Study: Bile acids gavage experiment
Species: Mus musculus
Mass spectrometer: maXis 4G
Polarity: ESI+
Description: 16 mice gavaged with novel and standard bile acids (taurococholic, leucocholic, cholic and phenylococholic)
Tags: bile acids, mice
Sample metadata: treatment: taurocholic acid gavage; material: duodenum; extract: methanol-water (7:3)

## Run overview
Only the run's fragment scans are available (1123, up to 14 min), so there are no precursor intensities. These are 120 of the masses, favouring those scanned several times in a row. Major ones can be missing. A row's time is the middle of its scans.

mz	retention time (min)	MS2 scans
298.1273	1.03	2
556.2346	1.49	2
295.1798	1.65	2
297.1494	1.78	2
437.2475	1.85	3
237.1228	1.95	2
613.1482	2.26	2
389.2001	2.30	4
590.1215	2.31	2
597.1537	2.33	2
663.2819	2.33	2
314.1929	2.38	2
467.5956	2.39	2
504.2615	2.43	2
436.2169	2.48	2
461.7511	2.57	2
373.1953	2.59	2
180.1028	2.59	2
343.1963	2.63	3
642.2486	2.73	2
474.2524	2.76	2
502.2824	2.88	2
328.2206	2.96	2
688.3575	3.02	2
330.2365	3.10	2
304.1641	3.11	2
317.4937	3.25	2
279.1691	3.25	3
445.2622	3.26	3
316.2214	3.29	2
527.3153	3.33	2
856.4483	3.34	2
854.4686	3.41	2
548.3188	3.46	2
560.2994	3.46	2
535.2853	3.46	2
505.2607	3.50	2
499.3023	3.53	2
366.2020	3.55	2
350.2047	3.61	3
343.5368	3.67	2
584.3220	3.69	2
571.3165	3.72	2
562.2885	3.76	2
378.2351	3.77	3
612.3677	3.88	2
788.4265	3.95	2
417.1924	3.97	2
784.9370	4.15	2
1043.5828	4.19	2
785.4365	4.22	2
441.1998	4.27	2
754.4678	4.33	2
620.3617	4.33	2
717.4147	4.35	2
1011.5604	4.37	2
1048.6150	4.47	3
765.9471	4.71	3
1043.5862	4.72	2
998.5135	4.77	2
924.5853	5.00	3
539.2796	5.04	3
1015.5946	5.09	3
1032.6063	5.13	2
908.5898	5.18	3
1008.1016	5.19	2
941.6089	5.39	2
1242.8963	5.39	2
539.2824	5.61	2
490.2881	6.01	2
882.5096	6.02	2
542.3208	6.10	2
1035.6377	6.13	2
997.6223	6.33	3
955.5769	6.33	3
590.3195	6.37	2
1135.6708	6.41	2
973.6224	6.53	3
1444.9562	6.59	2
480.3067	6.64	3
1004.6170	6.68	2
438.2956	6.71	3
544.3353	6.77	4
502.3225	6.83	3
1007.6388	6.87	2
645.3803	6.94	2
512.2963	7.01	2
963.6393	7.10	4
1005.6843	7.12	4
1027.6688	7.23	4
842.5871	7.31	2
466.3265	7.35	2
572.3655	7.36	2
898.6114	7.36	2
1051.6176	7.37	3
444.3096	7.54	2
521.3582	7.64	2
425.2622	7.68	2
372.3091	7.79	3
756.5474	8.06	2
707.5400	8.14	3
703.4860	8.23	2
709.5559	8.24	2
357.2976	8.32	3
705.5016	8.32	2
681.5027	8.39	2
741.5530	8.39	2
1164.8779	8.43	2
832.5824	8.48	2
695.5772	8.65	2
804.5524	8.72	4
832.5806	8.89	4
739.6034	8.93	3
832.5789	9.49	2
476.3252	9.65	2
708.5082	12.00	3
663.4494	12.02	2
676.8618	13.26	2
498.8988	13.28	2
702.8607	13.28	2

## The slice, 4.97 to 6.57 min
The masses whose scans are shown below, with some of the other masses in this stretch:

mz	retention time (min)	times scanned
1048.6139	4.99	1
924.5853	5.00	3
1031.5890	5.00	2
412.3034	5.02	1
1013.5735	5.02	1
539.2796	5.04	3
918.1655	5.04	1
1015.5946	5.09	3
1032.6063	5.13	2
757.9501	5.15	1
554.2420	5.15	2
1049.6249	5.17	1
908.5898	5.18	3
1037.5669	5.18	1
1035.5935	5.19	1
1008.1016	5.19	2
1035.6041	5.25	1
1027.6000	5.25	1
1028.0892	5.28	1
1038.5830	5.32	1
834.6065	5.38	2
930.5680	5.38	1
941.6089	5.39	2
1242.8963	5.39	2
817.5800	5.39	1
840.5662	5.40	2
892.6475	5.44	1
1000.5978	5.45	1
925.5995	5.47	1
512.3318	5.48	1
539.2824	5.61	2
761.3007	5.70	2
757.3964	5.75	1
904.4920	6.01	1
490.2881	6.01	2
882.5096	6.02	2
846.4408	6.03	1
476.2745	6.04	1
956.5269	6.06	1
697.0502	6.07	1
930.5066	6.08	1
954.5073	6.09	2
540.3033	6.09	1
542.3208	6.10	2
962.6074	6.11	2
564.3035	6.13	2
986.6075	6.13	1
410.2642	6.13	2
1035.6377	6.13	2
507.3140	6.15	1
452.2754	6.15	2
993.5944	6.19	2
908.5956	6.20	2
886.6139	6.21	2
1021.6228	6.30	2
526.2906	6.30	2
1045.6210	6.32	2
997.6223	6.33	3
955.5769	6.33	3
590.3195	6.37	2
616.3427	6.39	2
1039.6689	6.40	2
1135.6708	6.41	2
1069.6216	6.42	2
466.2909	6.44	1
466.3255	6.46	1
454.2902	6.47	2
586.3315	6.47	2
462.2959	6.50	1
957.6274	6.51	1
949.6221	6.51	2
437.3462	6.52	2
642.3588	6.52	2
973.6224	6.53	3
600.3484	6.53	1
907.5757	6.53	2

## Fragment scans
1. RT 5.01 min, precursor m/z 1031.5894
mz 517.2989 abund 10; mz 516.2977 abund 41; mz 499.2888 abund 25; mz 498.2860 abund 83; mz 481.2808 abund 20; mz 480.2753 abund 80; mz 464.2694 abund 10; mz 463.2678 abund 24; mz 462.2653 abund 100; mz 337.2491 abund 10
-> Composition C52H91N2O14S2+; not identified further. Class: Steroids and steroid derivatives.
Fragment ions: 337.2491: C19H33N2O3+

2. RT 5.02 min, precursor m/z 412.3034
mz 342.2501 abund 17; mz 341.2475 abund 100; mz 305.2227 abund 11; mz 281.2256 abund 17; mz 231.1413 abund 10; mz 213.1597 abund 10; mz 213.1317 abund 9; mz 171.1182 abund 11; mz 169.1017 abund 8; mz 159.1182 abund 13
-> Tentatively Norcholic acid, CC(CC(=O)O)C1CCC2C3C(O)CC4CC(O)CCC4(C)C3CC(O)C12C or a related isomer (C23H38O5, [M+NH4]+). Class: Steroids and steroid derivatives.
Fragment ions: 341.2475: C23H33O2+; 281.2256: C21H29+; 171.1182: C13H15+; 169.1017: C13H13+; 159.1182: C12H15+
Structure candidates for C23H38O5 [M+NH4]+, most likely first: Norcholic acid, CC(CC(=O)O)C1CCC2C3C(O)CC4CC(O)CCC4(C)C3CC(O)C12C, p=0.37; CC12CCC(O)CC1CC(O)C1C2CC(O)C2(C)C(CCCC(=O)O)CCC12, p=0.14; COC(=O)C(C)C1CCC2C3C(O)CC4CC(O)CCC4(C)C3CC(O)C12C (in silico), p=0.04; not listed, p=0.45

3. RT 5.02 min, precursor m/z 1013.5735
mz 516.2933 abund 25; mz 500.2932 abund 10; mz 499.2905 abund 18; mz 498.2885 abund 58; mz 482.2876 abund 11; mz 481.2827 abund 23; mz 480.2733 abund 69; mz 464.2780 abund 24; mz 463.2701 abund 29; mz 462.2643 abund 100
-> Best ion formula, uncertain: C52H89N2O13S2+. Another ion of the same compound would help confirm this.
Fragment ions: 462.2643: C29H36NO4+

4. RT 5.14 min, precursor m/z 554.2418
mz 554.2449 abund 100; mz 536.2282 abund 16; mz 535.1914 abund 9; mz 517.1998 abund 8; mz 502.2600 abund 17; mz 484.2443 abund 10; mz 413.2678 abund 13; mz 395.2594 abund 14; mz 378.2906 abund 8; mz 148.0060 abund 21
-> No formula scored well. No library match.

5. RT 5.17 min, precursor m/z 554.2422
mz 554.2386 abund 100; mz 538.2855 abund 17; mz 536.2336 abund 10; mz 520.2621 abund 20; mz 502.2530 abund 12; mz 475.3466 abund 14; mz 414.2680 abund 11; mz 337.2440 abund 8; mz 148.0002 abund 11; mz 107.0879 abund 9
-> Precursor loses H2O to 536.2336. No formula scored well. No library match.

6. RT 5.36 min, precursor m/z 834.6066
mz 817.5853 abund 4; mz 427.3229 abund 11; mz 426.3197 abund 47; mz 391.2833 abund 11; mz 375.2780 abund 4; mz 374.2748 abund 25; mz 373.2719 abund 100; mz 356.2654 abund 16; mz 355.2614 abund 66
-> Composition C48H84NO10+; not identified further. Class: Steroids and steroid derivatives.
Fragment ions: 817.5853: C48H81O10+ (loss of NH3); 426.3197: C24H44NO5+; 391.2833: C24H39O4+; 373.2719: C24H37O3+; 355.2614: C24H35O2+

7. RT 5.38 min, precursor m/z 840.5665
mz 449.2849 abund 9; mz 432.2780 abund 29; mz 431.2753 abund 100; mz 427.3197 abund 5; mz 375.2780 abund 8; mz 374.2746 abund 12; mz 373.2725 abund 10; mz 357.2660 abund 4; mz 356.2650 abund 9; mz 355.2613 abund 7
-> Composition C48H80NaO10+; not identified further. What was isolated is the M+1 isotope of that ion.

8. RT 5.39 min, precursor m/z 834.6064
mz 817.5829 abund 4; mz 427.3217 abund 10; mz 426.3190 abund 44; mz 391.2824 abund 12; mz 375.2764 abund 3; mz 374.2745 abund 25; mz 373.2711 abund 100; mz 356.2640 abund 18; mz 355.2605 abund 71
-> Composition C48H84NO10+; not identified further.

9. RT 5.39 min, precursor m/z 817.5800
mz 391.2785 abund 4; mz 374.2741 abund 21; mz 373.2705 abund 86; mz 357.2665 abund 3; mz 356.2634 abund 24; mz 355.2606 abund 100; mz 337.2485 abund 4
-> Composition C48H81O10+; not identified further. This scan alone may not settle the call.

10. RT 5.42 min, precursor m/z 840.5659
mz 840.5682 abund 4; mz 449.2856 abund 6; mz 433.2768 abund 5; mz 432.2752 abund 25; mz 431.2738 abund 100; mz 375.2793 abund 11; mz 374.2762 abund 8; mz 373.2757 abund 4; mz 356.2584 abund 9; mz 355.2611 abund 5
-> Composition C48H80NaO10+; not identified further. What was isolated is the M+1 isotope of that ion.

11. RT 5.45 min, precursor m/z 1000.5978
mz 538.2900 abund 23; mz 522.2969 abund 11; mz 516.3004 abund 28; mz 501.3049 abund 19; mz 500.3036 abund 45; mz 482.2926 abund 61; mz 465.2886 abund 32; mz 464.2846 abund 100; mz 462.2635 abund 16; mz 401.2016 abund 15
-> Composition C52H91N2O12S2+; not identified further. What was isolated is the M+1 isotope of that ion.

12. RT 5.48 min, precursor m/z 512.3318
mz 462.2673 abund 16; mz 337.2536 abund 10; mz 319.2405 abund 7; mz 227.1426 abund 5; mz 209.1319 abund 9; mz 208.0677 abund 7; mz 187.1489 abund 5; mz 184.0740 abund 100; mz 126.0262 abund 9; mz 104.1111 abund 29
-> Ion C24H51NO8P+, likely [M+H]+ of C24H50NO8P; structure open. Class: Glycerophospholipids.
Fragment ions: 319.2405: C17H36O3P+; 187.1489: C14H19+; 184.0740: C5H15NO4P+

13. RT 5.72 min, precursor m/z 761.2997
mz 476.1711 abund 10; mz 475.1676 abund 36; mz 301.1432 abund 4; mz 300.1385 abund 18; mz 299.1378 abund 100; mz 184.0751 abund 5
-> Tentatively Bilirubin glucuronide, C=CC1=C(C)C(=Cc2[nH]c(Cc3[nH]c(C=C4NC(=O)C(C)=C4C=C)c(C)c3CCC(=O)O)c(CCC(=O)OC3OC(C(=O)O)C(O)C(O)C3O)c2C)NC1=O or a related isomer (C39H44N4O12, [M+H]+). Class: Tetrapyrroles and derivatives.
Fragment ions: 299.1378: C17H19N2O3+; 184.0751: C12H10NO+
Structure candidates for C39H44N4O12 [M+H]+, most likely first: Bilirubin glucuronide, C=CC1=C(C)C(=Cc2[nH]c(Cc3[nH]c(C=C4NC(=O)C(C)=C4C=C)c(C)c3CCC(=O)O)c(CCC(=O)OC3OC(C(=O)O)C(O)C(O)C3O)c2C)NC1=O, p=0.23; mono(glucosyluronic acid)bilirubin, C=CC1=C(C)C(=Cc2[nH]c(Cc3[nH]c(C=C4NC(=O)C(C)=C4C=C)c(C)c3CCC(=O)OC3OC(C(=O)O)C(O)C(O)C3O)c(CCC(=O)O)c2C)NC1=O, p=0.21; C=CC1=C(C)C(=Cc2[nH]c(Cc3[nH]c(C=C4NC(=O)C(C)=C4C=C)c(C)c3CCC(=O)O)c(CCC(=O)OC3C(O)C(O)OC(C(=O)O)C3O)c2C)NC1=O, p=0.03; C=CC1=C(C)C(=Cc2[nH]c(Cc3[nH]c(C=C4NC(=O)C(C)=C4C=C)c(C)c3CCC(=O)O)c(CCC(=O)OC3C(O)OC(C(=O)O)C(O)C3O)c2C)NC1=O, p=0.03; not listed, p=0.50

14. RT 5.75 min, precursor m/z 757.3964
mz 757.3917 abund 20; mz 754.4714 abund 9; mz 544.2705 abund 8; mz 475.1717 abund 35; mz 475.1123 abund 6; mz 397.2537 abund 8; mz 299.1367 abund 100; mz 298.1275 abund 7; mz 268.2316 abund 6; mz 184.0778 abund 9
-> Ion C41H51F2N8O4+; neutral C41H50F2N8O4, RDBE 20; structure open.
Fragment ions: 757.3917: precursor; 268.2316: C11H28F2N5+

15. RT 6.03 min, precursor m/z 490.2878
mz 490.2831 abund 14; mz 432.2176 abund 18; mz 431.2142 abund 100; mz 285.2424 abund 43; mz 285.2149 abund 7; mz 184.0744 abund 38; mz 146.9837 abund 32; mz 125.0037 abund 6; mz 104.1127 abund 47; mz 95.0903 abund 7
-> A weak lead: LPC 14:0, C22H46NO7P, [M+Na]+.

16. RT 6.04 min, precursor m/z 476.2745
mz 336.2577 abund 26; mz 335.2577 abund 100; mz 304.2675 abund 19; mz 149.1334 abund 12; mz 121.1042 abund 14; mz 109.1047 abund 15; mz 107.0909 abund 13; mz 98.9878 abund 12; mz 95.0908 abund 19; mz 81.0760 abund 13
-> Composition C23H43NO7P+; not identified further. Class: Glycerophospholipids.
Fragment ions: 335.2577: C21H35O3+; 149.1334: C11H17+

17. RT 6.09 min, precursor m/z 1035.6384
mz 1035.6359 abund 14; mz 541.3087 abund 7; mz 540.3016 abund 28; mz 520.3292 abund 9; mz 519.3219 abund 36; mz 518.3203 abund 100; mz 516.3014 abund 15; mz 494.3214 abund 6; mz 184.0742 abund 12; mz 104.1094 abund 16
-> Best ion formula, uncertain: C52H97N2O14P2+. Class: Glycerophospholipids.
Fragment ions: 1035.6359: precursor; 184.0742: C5H15NO4P+

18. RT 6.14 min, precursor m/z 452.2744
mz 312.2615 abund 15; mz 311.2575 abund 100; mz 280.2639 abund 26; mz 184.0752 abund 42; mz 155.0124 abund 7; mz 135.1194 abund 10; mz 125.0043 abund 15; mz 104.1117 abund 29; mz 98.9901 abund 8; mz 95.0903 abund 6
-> Composition C21H43NO7P+; not identified further. Class: Glycerophospholipids.
Fragment ions: 311.2575: C19H35O3+; 280.2639: C18H34NO+; 184.0752: C12H10NO+

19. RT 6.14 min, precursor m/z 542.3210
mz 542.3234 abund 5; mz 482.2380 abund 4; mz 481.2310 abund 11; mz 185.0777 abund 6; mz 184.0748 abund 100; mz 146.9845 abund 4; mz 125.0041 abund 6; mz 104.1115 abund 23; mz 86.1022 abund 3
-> A weak lead: LPC 20:5, C28H48NO7P, [M+H]+. This scan alone may not settle the call.
Fragment ions: 542.3234: precursor; 146.9845: C4H4O4P+

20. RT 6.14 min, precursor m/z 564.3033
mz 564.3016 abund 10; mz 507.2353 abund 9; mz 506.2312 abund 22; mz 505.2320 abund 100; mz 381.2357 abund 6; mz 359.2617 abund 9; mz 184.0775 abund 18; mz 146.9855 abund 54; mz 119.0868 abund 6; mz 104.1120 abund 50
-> Appears at about the same time as scan 19, and the two masses fit one molecule, C28H48NO7P, as [M+H]+ there and [M+Na]+ here. Likely the lipid LPC 20:5 (C28H48NO7P, [M+Na]+).
Fragment ions: 564.3016: precursor; 506.2312: C24H38NNaO7P+ (loss of C4H10); 505.2320: C25H39NaO7P+ (loss of C3H9N); 146.9855: C4H4O4P+; 119.0868: C9H11+

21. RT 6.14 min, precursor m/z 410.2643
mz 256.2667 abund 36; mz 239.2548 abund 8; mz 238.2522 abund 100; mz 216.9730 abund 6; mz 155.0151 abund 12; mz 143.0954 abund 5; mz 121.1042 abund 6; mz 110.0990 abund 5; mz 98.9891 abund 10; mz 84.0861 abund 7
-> Best ion formula, uncertain: C19H41NO6P+. This scan alone may not settle the call.
Fragment ions: 238.2522: C16H32N+

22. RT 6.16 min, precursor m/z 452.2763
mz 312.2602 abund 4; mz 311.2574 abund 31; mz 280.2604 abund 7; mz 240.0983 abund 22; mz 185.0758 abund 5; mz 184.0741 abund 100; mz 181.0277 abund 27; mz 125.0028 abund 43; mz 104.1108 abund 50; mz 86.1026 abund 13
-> Composition C21H43NO7P+; not identified further. Class: Glycerophospholipids.
Fragment ions: 311.2574: C19H35O3+; 240.0983: C8H19NO5P+; 184.0741: C5H15NO4P+

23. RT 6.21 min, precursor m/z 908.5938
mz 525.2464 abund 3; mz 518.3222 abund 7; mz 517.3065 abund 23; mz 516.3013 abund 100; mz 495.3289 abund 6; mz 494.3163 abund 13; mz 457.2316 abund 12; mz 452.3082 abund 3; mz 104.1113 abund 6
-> Best ion formula, uncertain: C50H87NO11P+. This scan alone may not settle the call.
Fragment ions: 516.3013: C30H45O5P+•

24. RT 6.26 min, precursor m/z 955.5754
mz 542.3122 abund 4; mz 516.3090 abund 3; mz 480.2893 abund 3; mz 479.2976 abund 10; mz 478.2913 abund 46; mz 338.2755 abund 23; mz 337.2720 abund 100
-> Best ion formula, uncertain: C46H89N2O14P2+. Class: Glycerophospholipids.
Fragment ions: 478.2913: C23H45NO7P+

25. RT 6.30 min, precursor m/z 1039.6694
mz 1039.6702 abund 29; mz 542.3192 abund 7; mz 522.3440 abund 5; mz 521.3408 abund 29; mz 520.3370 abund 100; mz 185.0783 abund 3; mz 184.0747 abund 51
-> Best ion formula, uncertain: C52H101N2O14P2+. Some main peaks are unassigned, so the spectrum may be mixed.

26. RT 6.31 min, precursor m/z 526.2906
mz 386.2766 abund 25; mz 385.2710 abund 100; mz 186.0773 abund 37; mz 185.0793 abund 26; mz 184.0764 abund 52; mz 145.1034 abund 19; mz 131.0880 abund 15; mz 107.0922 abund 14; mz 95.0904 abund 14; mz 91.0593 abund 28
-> Composition C27H45NO7P+; not identified further.

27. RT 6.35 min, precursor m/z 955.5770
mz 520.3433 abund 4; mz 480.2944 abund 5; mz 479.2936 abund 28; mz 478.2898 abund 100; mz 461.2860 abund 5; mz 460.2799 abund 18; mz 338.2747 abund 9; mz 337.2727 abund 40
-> Best ion formula, uncertain: C46H89N2O14P2+. Class: Glycerophospholipids.
Fragment ions: 337.2727: C21H37O3+

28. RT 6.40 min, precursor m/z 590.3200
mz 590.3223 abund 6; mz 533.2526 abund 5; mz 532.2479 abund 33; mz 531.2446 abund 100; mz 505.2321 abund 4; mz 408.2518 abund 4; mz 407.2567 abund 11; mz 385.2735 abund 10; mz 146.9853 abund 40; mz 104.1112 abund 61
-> Composition C30H50NNaO7P+; not identified further.

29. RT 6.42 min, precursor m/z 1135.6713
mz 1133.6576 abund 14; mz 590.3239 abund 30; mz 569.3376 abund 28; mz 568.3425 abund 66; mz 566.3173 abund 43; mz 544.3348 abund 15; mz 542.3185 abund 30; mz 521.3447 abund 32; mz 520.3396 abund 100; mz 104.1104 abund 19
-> Best ion formula, uncertain: C60H101N2O14P2+. This scan alone may not settle the call. Some main peaks are unassigned, so the spectrum may be mixed.

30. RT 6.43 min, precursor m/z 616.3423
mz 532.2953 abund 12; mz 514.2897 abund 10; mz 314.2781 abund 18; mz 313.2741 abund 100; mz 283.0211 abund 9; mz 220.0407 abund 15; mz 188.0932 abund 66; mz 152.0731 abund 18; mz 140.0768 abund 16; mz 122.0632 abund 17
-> Ion C27H55NO12P+, likely [M+H]+ of C27H54NO12P; structure open. Class: Glycerophospholipids.
Fragment ions: 313.2741: C19H37O3+; 283.0211: C8H12O9P+; 188.0932: C8H14NO4+
Structure candidates for C27H54NO12P [M+H]+, most likely first: CCCCCCCCCCCCCCCC(=O)OCC(O)COP(=O)(O)OCCNCC1(O)OCC(O)C(O)C1O, p=0.15; CCCCCCCCCCCCCCCC(=O)OC(CO)COP(=O)(O)OCCNCC1(O)OCC(O)C(O)C1O, p=0.03; not listed, p=0.82

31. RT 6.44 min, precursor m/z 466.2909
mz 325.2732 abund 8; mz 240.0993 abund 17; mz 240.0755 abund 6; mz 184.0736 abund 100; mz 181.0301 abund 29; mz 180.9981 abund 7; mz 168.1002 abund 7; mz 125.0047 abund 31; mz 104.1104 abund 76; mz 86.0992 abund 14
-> Composition C22H45NO7P+; not identified further. Class: Glycerophospholipids.
Fragment ions: 325.2732: C20H37O3+; 240.0993: C8H19NO5P+; 184.0736: C5H15NO4P+

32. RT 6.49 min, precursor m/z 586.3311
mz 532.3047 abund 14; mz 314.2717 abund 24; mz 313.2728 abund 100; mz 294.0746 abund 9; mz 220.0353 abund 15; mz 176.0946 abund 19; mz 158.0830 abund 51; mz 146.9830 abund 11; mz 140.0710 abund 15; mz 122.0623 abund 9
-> Ion C26H53NO11P+, likely [M+H]+ of C26H52NO11P; structure open. Class: Glycerophospholipids.
Fragment ions: 532.3047: C26H47NO8P+ (loss of 3 H2O); 314.2717: C18H36NO3+; 313.2728: C19H37O3+; 140.0710: C7H10NO2+

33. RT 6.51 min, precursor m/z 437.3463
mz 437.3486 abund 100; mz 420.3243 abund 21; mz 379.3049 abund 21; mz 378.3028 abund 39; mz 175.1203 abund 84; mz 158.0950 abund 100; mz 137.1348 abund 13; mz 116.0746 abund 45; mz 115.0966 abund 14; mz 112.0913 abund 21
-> Ion C24H45N4O3+, likely [M+H]+ of C24H44N4O3; structure open. Class: Carboxylic acids and derivatives.
Fragment ions: 437.3486: precursor; 420.3243: C24H42N3O3+ (loss of NH3); 379.3049: C21H39N4O2+ (loss of C3H6O); 378.3028: C23H40NO3+ (loss of CH5N3)

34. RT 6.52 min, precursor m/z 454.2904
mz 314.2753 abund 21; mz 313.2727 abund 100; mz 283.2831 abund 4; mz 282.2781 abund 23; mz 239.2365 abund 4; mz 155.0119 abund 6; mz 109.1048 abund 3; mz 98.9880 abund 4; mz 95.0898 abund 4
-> Level 3: LPE 16:0 | C21H44NO7P | [M+H]+.
Fragment ions: 313.2727: C19H37O3+; 282.2781: C18H36NO+

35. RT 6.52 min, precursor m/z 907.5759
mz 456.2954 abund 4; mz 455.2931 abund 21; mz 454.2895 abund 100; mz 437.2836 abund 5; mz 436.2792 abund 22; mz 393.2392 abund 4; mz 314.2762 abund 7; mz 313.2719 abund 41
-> Appears at about the same time as scan 34, and together they fit one molecule, C21H44NO7P, as [M+H]+ there and [2M+H]+ here. The ion is then C42H89N2O14P2+.
Fragment ions: 313.2719: C19H37O3+

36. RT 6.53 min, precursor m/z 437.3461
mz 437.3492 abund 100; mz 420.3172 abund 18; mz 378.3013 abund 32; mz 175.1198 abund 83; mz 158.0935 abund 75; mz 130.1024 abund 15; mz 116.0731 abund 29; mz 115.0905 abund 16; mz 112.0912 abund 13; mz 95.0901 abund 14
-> Ion C24H45N4O3+, likely [M+H]+ of C24H44N4O3; structure open. Class: Carboxylic acids and derivatives.
Fragment ions: 437.3492: precursor; 378.3013: C23H40NO3+ (loss of CH5N3); 175.1198: C6H15N4O2+; 158.0935: C6H12N3O2+

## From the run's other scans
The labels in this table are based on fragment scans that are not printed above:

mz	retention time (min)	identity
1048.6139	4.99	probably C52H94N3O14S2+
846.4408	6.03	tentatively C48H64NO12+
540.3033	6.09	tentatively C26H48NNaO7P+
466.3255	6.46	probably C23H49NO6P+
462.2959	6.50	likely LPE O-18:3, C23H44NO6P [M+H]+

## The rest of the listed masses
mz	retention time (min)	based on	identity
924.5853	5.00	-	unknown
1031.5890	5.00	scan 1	C52H91N2O14S2+
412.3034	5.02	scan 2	tentatively Norcholic acid or an isomer, C23H38O5 [M+NH4]+
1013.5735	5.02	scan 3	tentatively C52H89N2O13S2+
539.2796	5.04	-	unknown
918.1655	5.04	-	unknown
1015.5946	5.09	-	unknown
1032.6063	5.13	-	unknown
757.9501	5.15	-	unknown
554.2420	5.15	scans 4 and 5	unknown
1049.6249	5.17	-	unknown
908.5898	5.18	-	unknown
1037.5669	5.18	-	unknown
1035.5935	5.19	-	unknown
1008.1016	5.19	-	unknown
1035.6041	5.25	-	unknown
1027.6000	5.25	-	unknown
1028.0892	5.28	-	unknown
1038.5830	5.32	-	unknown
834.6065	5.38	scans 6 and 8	C48H84NO10+
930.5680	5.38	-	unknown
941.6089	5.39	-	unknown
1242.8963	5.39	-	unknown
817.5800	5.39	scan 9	probably C48H81O10+
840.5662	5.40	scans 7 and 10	perhaps an isotope peak of C48H80NaO10+
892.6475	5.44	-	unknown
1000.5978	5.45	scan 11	perhaps an isotope peak of C52H91N2O12S2+
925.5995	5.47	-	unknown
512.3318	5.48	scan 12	probably C24H50NO8P [M+H]+
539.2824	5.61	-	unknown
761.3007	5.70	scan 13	tentatively Bilirubin glucuronide or an isomer, C39H44N4O12 [M+H]+
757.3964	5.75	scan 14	C41H51F2N8O4+
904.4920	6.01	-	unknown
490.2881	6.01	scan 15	tentatively LPC 14:0, C22H46NO7P [M+Na]+
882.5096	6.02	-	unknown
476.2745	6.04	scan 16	C23H43NO7P+
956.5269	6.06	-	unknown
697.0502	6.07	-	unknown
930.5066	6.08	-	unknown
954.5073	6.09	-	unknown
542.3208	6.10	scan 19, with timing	probably [M+H]+ of the molecule that gives 564.3035 (likely LPC 20:5)
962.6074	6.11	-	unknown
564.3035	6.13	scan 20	likely LPC 20:5, C28H48NO7P [M+Na]+
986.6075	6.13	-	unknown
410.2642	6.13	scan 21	tentatively C19H41NO6P+
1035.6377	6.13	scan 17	tentatively C52H97N2O14P2+
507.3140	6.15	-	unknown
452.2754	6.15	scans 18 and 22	C21H43NO7P+
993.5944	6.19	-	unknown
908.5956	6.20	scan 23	tentatively C50H87NO11P+
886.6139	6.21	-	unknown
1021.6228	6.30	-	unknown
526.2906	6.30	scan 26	probably C27H45NO7P+
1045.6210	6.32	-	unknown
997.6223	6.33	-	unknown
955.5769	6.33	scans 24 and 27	tentatively C46H89N2O14P2+
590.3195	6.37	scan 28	probably C30H50NNaO7P+
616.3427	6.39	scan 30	probably C27H54NO12P [M+H]+
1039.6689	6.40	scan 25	tentatively C52H101N2O14P2+ (the spectrum may be mixed)
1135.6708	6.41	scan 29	tentatively C60H101N2O14P2+ (the spectrum may be mixed)
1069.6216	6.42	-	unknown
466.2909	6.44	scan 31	C22H45NO7P+
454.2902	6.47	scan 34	LPE 16:0, C21H44NO7P [M+H]+
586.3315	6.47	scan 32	probably C26H52NO11P [M+H]+
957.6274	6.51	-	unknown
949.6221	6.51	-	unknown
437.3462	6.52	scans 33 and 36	probably C24H44N4O3 [M+H]+
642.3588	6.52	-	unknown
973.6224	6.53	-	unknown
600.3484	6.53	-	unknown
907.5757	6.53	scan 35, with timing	probably [2M+H]+ of the molecule that gives 454.2902 (LPE 16:0)

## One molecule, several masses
- At 6.13 min, 2 masses probably come from one molecule, likely LPC 20:5 (C28H48NO7P): 564.3035 [M+Na]+ and 542.3208 [M+H]+.
- At 6.47 min, 2 masses probably come from one molecule, LPE 16:0 (C21H44NO7P): 454.2902 [M+H]+ and 907.5757 [2M+H]+.